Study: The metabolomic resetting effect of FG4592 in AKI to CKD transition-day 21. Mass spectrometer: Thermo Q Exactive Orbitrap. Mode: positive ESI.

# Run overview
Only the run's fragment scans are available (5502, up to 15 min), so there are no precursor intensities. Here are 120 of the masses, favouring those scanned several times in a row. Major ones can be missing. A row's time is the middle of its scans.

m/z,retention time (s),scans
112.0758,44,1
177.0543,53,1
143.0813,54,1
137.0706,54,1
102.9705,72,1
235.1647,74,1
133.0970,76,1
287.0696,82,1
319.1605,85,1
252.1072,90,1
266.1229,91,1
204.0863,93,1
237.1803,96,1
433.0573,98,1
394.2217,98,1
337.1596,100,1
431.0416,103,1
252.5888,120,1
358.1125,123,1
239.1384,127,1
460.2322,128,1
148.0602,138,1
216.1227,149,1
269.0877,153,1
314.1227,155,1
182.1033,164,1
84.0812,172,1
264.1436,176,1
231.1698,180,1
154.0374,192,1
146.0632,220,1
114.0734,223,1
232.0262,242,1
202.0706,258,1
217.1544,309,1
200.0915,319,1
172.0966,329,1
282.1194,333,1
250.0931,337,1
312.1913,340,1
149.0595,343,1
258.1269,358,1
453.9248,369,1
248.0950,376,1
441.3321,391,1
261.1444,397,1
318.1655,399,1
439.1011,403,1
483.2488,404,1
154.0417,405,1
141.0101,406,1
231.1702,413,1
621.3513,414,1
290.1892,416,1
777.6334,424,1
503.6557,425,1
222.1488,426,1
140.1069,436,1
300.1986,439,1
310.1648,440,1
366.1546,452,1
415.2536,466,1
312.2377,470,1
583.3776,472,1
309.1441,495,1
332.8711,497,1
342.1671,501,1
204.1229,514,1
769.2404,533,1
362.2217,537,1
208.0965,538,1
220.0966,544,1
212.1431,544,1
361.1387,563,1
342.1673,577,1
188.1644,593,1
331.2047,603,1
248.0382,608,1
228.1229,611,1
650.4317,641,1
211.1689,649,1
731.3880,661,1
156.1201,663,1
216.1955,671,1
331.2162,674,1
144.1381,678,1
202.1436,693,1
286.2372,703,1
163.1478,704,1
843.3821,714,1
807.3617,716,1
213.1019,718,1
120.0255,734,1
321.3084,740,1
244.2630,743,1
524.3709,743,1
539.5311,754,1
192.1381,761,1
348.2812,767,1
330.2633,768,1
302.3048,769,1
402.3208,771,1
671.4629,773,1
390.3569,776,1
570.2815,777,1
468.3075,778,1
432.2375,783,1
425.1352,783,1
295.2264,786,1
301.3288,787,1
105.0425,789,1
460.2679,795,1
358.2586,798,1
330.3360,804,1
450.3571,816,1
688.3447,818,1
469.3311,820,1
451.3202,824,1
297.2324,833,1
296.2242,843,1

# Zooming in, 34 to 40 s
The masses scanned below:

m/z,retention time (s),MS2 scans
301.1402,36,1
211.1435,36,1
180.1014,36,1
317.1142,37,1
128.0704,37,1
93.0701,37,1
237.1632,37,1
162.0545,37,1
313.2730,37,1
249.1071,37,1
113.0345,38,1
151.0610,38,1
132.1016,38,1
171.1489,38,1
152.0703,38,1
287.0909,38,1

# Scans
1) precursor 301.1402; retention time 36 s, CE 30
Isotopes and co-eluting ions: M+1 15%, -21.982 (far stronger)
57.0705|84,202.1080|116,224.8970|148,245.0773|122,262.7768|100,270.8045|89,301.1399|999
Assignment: Best ion formula, uncertain: C16H22NaO4+.

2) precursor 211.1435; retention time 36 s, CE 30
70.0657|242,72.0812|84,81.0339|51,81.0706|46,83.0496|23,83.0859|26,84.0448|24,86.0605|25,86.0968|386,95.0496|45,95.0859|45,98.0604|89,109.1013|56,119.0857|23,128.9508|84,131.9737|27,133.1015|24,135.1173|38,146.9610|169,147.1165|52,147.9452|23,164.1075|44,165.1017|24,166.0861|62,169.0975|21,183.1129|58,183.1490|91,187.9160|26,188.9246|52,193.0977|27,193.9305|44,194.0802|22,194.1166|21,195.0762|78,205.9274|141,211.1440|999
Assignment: Composition C11H19N2O2+; not identified further. Estimated probability 0.97. Class: Carboxylic acids and derivatives.
Annotated peaks:
  m/z 211.1440 C11H19N2O2+ (precursor)
  m/z 183.1490 C10H19N2O+
  m/z 183.1129 C9H15N2O2+
  m/z 169.0975 C8H13N2O2+
  m/z 166.0861 C9H12NO2+
  m/z 165.1017 C9H13N2O+
  m/z 164.1075 C10H14NO+
  m/z 135.1173 C10H15+
  m/z 133.1015 C10H13+
  m/z 119.0857 C9H11+
  m/z 109.1013 C8H13+
  m/z 98.0604 C5H8NO+
  m/z 95.0859 C7H11+
  m/z 95.0496 C6H7O+
  m/z 86.0968 C5H12N+
  m/z 86.0605 C4H8NO+
  m/z 84.0448 C4H6NO+
  m/z 83.0859 C6H11+
  m/z 83.0496 C5H7O+
  m/z 81.0706 C6H9+
  m/z 81.0339 C5H5O+
  m/z 72.0812 C4H10N+
  m/z 70.0657 C4H8N+

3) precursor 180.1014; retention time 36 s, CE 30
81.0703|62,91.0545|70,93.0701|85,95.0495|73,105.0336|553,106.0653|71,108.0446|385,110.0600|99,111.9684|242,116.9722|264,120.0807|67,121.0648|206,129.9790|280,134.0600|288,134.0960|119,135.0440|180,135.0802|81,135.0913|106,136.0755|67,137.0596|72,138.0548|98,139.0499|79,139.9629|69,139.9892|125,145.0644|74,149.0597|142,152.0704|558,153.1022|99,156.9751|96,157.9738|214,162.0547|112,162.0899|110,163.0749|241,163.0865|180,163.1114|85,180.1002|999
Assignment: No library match. Formula: undetermined. Losses from the precursor: NH3 to 163.0749, C2H4 to 152.0704, C2H7N to 135.0440, C2H6O to 134.0600. By mass alone: 135.0913 C8H11N2+, 134.0960 C9H12N+, 121.0648 C8H9O+, 120.0807 C8H10N+, 110.0600 C6H8NO+, 108.0446 C6H6NO+, 106.0653 C7H8N+, 95.0495 C6H7O+, 93.0701 C7H9+, 91.0545 C7H7+, 81.0703 C6H9+. The spectrum may be mixed.

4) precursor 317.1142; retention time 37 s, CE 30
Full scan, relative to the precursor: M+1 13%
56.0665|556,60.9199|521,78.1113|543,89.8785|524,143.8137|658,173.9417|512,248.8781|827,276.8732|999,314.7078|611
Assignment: Composition C16H22KO4+; not identified further. Another ion of the same compound would help confirm this. Much of the strong signal is not assigned to this ion.

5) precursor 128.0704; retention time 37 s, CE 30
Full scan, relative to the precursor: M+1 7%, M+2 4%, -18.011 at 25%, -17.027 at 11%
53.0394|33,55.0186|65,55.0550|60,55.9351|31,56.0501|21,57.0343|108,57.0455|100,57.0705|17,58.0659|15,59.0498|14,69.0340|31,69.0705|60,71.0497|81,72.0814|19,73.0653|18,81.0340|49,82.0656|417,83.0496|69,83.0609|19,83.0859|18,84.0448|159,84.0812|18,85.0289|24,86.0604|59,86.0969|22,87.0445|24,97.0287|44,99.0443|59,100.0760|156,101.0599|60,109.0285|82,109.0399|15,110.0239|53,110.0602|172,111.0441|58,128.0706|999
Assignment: Composition C6H10NO2+; not identified further. Estimated probability 1.00.
Annotated peaks:
  m/z 128.0706 C6H10NO2+ (precursor)
  m/z 111.0441 C6H7O2+
  m/z 110.0602 C6H8NO+
  m/z 101.0599 C5H9O2+
  m/z 100.0760 C5H10NO+
  m/z 99.0443 C5H7O2+
  m/z 97.0287 C5H5O2+
  m/z 87.0445 C4H7O2+
  m/z 86.0604 C4H8NO+
  m/z 85.0289 C4H5O2+
  m/z 84.0812 C5H10N+
  m/z 84.0448 C4H6NO+
  m/z 83.0496 C5H7O+
  m/z 82.0656 C5H8N+
  m/z 81.0340 C5H5O+
  m/z 73.0653 C4H9O+
  m/z 72.0814 C4H10N+
  m/z 71.0497 C4H7O+
  m/z 69.0705 C5H9+
  m/z 69.0340 C4H5O+
  m/z 57.0705 C4H9+
  m/z 57.0343 C3H5O+
  m/z 56.0501 C3H6N+
  m/z 55.0550 C4H7+
  m/z 55.0186 C3H3O+
  m/z 53.0394 C4H5+

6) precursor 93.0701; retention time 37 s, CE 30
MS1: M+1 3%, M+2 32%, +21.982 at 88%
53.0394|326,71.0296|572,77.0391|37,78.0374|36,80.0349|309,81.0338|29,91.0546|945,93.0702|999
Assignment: Best ion formula, uncertain: C7H9+. Possibly formed in the source.

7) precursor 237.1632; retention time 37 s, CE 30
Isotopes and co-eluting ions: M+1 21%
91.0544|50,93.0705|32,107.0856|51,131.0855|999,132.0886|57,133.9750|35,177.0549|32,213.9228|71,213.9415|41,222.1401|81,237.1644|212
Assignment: Composition C18H21+; not identified further. Estimated probability 0.94.
Annotated peaks:
  m/z 237.1644 C18H21+ (precursor)
  m/z 131.0855 C10H11+
  m/z 107.0856 C8H11+
  m/z 91.0544 C7H7+

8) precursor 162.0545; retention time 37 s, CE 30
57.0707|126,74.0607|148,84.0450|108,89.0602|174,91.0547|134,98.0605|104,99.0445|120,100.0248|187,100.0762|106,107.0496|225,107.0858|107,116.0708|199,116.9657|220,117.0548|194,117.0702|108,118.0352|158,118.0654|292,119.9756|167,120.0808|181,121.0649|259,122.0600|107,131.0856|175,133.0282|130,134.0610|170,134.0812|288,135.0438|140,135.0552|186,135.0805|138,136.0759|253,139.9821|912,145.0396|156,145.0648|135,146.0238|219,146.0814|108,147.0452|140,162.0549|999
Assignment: Best ion formula, uncertain: C9H8NO2+. This scan alone may not settle the call. Much of the strong signal is not assigned to this ion. The spectrum may be mixed.

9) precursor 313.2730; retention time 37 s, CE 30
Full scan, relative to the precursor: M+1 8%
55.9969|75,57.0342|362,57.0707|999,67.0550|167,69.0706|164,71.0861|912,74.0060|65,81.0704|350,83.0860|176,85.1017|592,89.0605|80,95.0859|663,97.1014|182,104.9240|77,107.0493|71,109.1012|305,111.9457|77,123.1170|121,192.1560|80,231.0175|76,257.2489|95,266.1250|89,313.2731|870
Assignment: Composition C19H37O3+; not identified further. Estimated probability 1.00.
Annotated peaks:
  m/z 313.2731 C19H37O3+ (precursor)
  m/z 257.2489 C16H33O2+
  m/z 123.1170 C9H15+
  m/z 109.1012 C8H13+
  m/z 107.0493 C7H7O+
  m/z 97.1014 C7H13+
  m/z 95.0859 C7H11+
  m/z 85.1017 C6H13+
  m/z 83.0860 C6H11+
  m/z 81.0704 C6H9+
  m/z 71.0861 C5H11+
  m/z 69.0706 C5H9+
  m/z 67.0550 C5H7+
  m/z 57.0707 C4H9+
  m/z 57.0342 C3H5O+

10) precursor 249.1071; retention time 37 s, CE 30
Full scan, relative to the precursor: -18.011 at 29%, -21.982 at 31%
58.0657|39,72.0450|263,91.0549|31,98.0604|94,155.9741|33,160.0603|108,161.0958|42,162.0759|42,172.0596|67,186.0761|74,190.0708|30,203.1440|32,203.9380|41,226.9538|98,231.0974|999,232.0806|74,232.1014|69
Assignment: Likely formula C9H16N2O6 ([M+H]+, ion C9H17N2O6+). Estimated probability 0.84.
Annotated peaks:
  m/z 231.0974 C9H15N2O5+
  m/z 186.0761 C8H12NO4+
  m/z 162.0759 C6H12NO4+
  m/z 160.0603 C6H10NO4+
  m/z 98.0604 C5H8NO+
  m/z 72.0450 C3H6NO+

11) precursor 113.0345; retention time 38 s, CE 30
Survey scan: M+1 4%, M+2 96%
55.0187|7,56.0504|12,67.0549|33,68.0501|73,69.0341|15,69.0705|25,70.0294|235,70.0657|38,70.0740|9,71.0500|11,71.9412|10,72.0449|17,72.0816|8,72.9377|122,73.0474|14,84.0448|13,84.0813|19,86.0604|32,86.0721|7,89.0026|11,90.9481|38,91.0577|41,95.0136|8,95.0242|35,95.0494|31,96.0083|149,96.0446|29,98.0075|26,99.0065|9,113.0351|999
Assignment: Likely formula C4H4N2O2 ([M+H]+, ion C4H5N2O2+).

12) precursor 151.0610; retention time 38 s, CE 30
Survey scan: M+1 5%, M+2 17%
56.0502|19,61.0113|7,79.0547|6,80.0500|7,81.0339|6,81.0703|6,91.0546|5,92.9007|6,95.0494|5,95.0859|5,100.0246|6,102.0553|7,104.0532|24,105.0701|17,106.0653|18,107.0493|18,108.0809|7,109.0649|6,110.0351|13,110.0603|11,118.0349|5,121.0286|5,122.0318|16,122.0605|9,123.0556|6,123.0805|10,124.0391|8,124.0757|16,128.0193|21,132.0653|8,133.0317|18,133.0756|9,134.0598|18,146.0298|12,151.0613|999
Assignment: Best ion formula, uncertain: C6H7N4O+. This spectrum alone may not be enough to confirm it.

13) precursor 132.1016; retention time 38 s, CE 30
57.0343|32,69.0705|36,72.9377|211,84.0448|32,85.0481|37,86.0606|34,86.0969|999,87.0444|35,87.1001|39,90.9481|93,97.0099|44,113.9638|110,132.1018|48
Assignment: Likely formula C6H13NO2 ([M+H]+, ion C6H14NO2+). Estimated probability 0.97. Class: Carboxylic acids and derivatives.
Ranked candidates for C6H13NO2 [M+H]+:
  Leucine, CC(C)CC(N)C(=O)O: 26%
  Isoleucine, CCC(C)C(N)C(=O)O: 14%
  not listed: 60%
Annotated peaks:
  m/z 132.1018 C6H14NO2+ (precursor)
  m/z 86.0969 C5H12N+

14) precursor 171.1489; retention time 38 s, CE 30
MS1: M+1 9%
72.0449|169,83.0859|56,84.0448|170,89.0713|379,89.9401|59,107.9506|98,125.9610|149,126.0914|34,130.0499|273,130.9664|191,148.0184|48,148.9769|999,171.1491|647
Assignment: Best ion formula, uncertain: C9H19N2O+. Much of the strong signal is not assigned to this ion.

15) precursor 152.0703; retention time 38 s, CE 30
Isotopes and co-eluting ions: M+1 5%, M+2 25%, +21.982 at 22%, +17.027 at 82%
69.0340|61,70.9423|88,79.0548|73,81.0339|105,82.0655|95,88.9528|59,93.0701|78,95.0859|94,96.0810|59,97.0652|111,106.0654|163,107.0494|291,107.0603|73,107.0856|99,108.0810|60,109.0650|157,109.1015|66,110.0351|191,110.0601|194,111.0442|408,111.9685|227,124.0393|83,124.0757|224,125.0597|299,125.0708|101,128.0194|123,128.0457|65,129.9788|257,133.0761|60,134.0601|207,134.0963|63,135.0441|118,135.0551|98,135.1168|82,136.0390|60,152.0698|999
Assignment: Composition C8H10NO2+; not identified further. Estimated probability 0.99.
Annotated peaks:
  m/z 152.0698 C8H10NO2+ (precursor)
  m/z 136.0390 C7H6NO2+
  m/z 135.0441 C8H7O2+
  m/z 134.0601 C8H8NO+
  m/z 125.0597 C7H9O2+
  m/z 124.0757 C7H10NO+
  m/z 124.0393 C6H6NO2+
  m/z 111.0442 C6H7O2+
  m/z 110.0601 C6H8NO+
  m/z 109.0650 C7H9O+
  m/z 108.0810 C7H10N+
  m/z 107.0494 C7H7O+
  m/z 106.0654 C7H8N+
  m/z 97.0652 C6H9O+
  m/z 96.0810 C6H10N+
  m/z 93.0701 C7H9+
  m/z 82.0655 C5H8N+
  m/z 81.0339 C5H5O+
  m/z 79.0548 C6H7+
  m/z 69.0340 C4H5O+

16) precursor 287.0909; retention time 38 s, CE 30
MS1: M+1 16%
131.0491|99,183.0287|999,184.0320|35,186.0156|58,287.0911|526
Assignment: Likely formula C16H14O5 ([M+H]+, ion C16H15O5+). Estimated probability 0.99.
Annotated peaks:
  m/z 287.0911 C16H15O5+ (precursor)
  m/z 183.0287 C8H7O5+
  m/z 131.0491 C9H7O+

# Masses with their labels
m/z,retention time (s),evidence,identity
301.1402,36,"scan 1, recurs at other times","tentatively C16H22NaO4+ (perhaps background, or a peak's tail)"
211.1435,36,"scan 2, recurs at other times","C11H19N2O2+ (perhaps background, or a peak's tail)"
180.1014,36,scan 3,unknown
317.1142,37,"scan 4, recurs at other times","probably C16H22KO4+ (the spectrum may be mixed) (perhaps background, or a peak's tail)"
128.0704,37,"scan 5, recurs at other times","C6H10NO2+ (perhaps background, or a peak's tail)"
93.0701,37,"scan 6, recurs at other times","tentatively C7H9+ (perhaps background, or a peak's tail)"
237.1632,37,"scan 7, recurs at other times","C18H21+ (perhaps background, or a peak's tail)"
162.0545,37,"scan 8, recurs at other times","tentatively C9H8NO2+ (the spectrum may be mixed) (perhaps background, or a peak's tail)"
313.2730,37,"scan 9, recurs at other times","C19H37O3+ (perhaps background, or a peak's tail)"
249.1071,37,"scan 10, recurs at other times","probably C9H16N2O6 [M+H]+ (perhaps background, or a peak's tail)"
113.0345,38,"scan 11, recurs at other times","probably C4H4N2O2 [M+H]+ (perhaps background, or a peak's tail)"
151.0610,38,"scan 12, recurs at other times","tentatively C6H7N4O+ (perhaps background, or a peak's tail)"
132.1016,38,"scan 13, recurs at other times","probably C6H13NO2 [M+H]+ (perhaps background, or a peak's tail)"
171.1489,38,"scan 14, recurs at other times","tentatively C9H19N2O+ (the spectrum may be mixed) (perhaps background, or a peak's tail)"
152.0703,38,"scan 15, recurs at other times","C8H10NO2+ (perhaps background, or a peak's tail)"
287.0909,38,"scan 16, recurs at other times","probably C16H14O5 [M+H]+ (perhaps background, or a peak's tail)"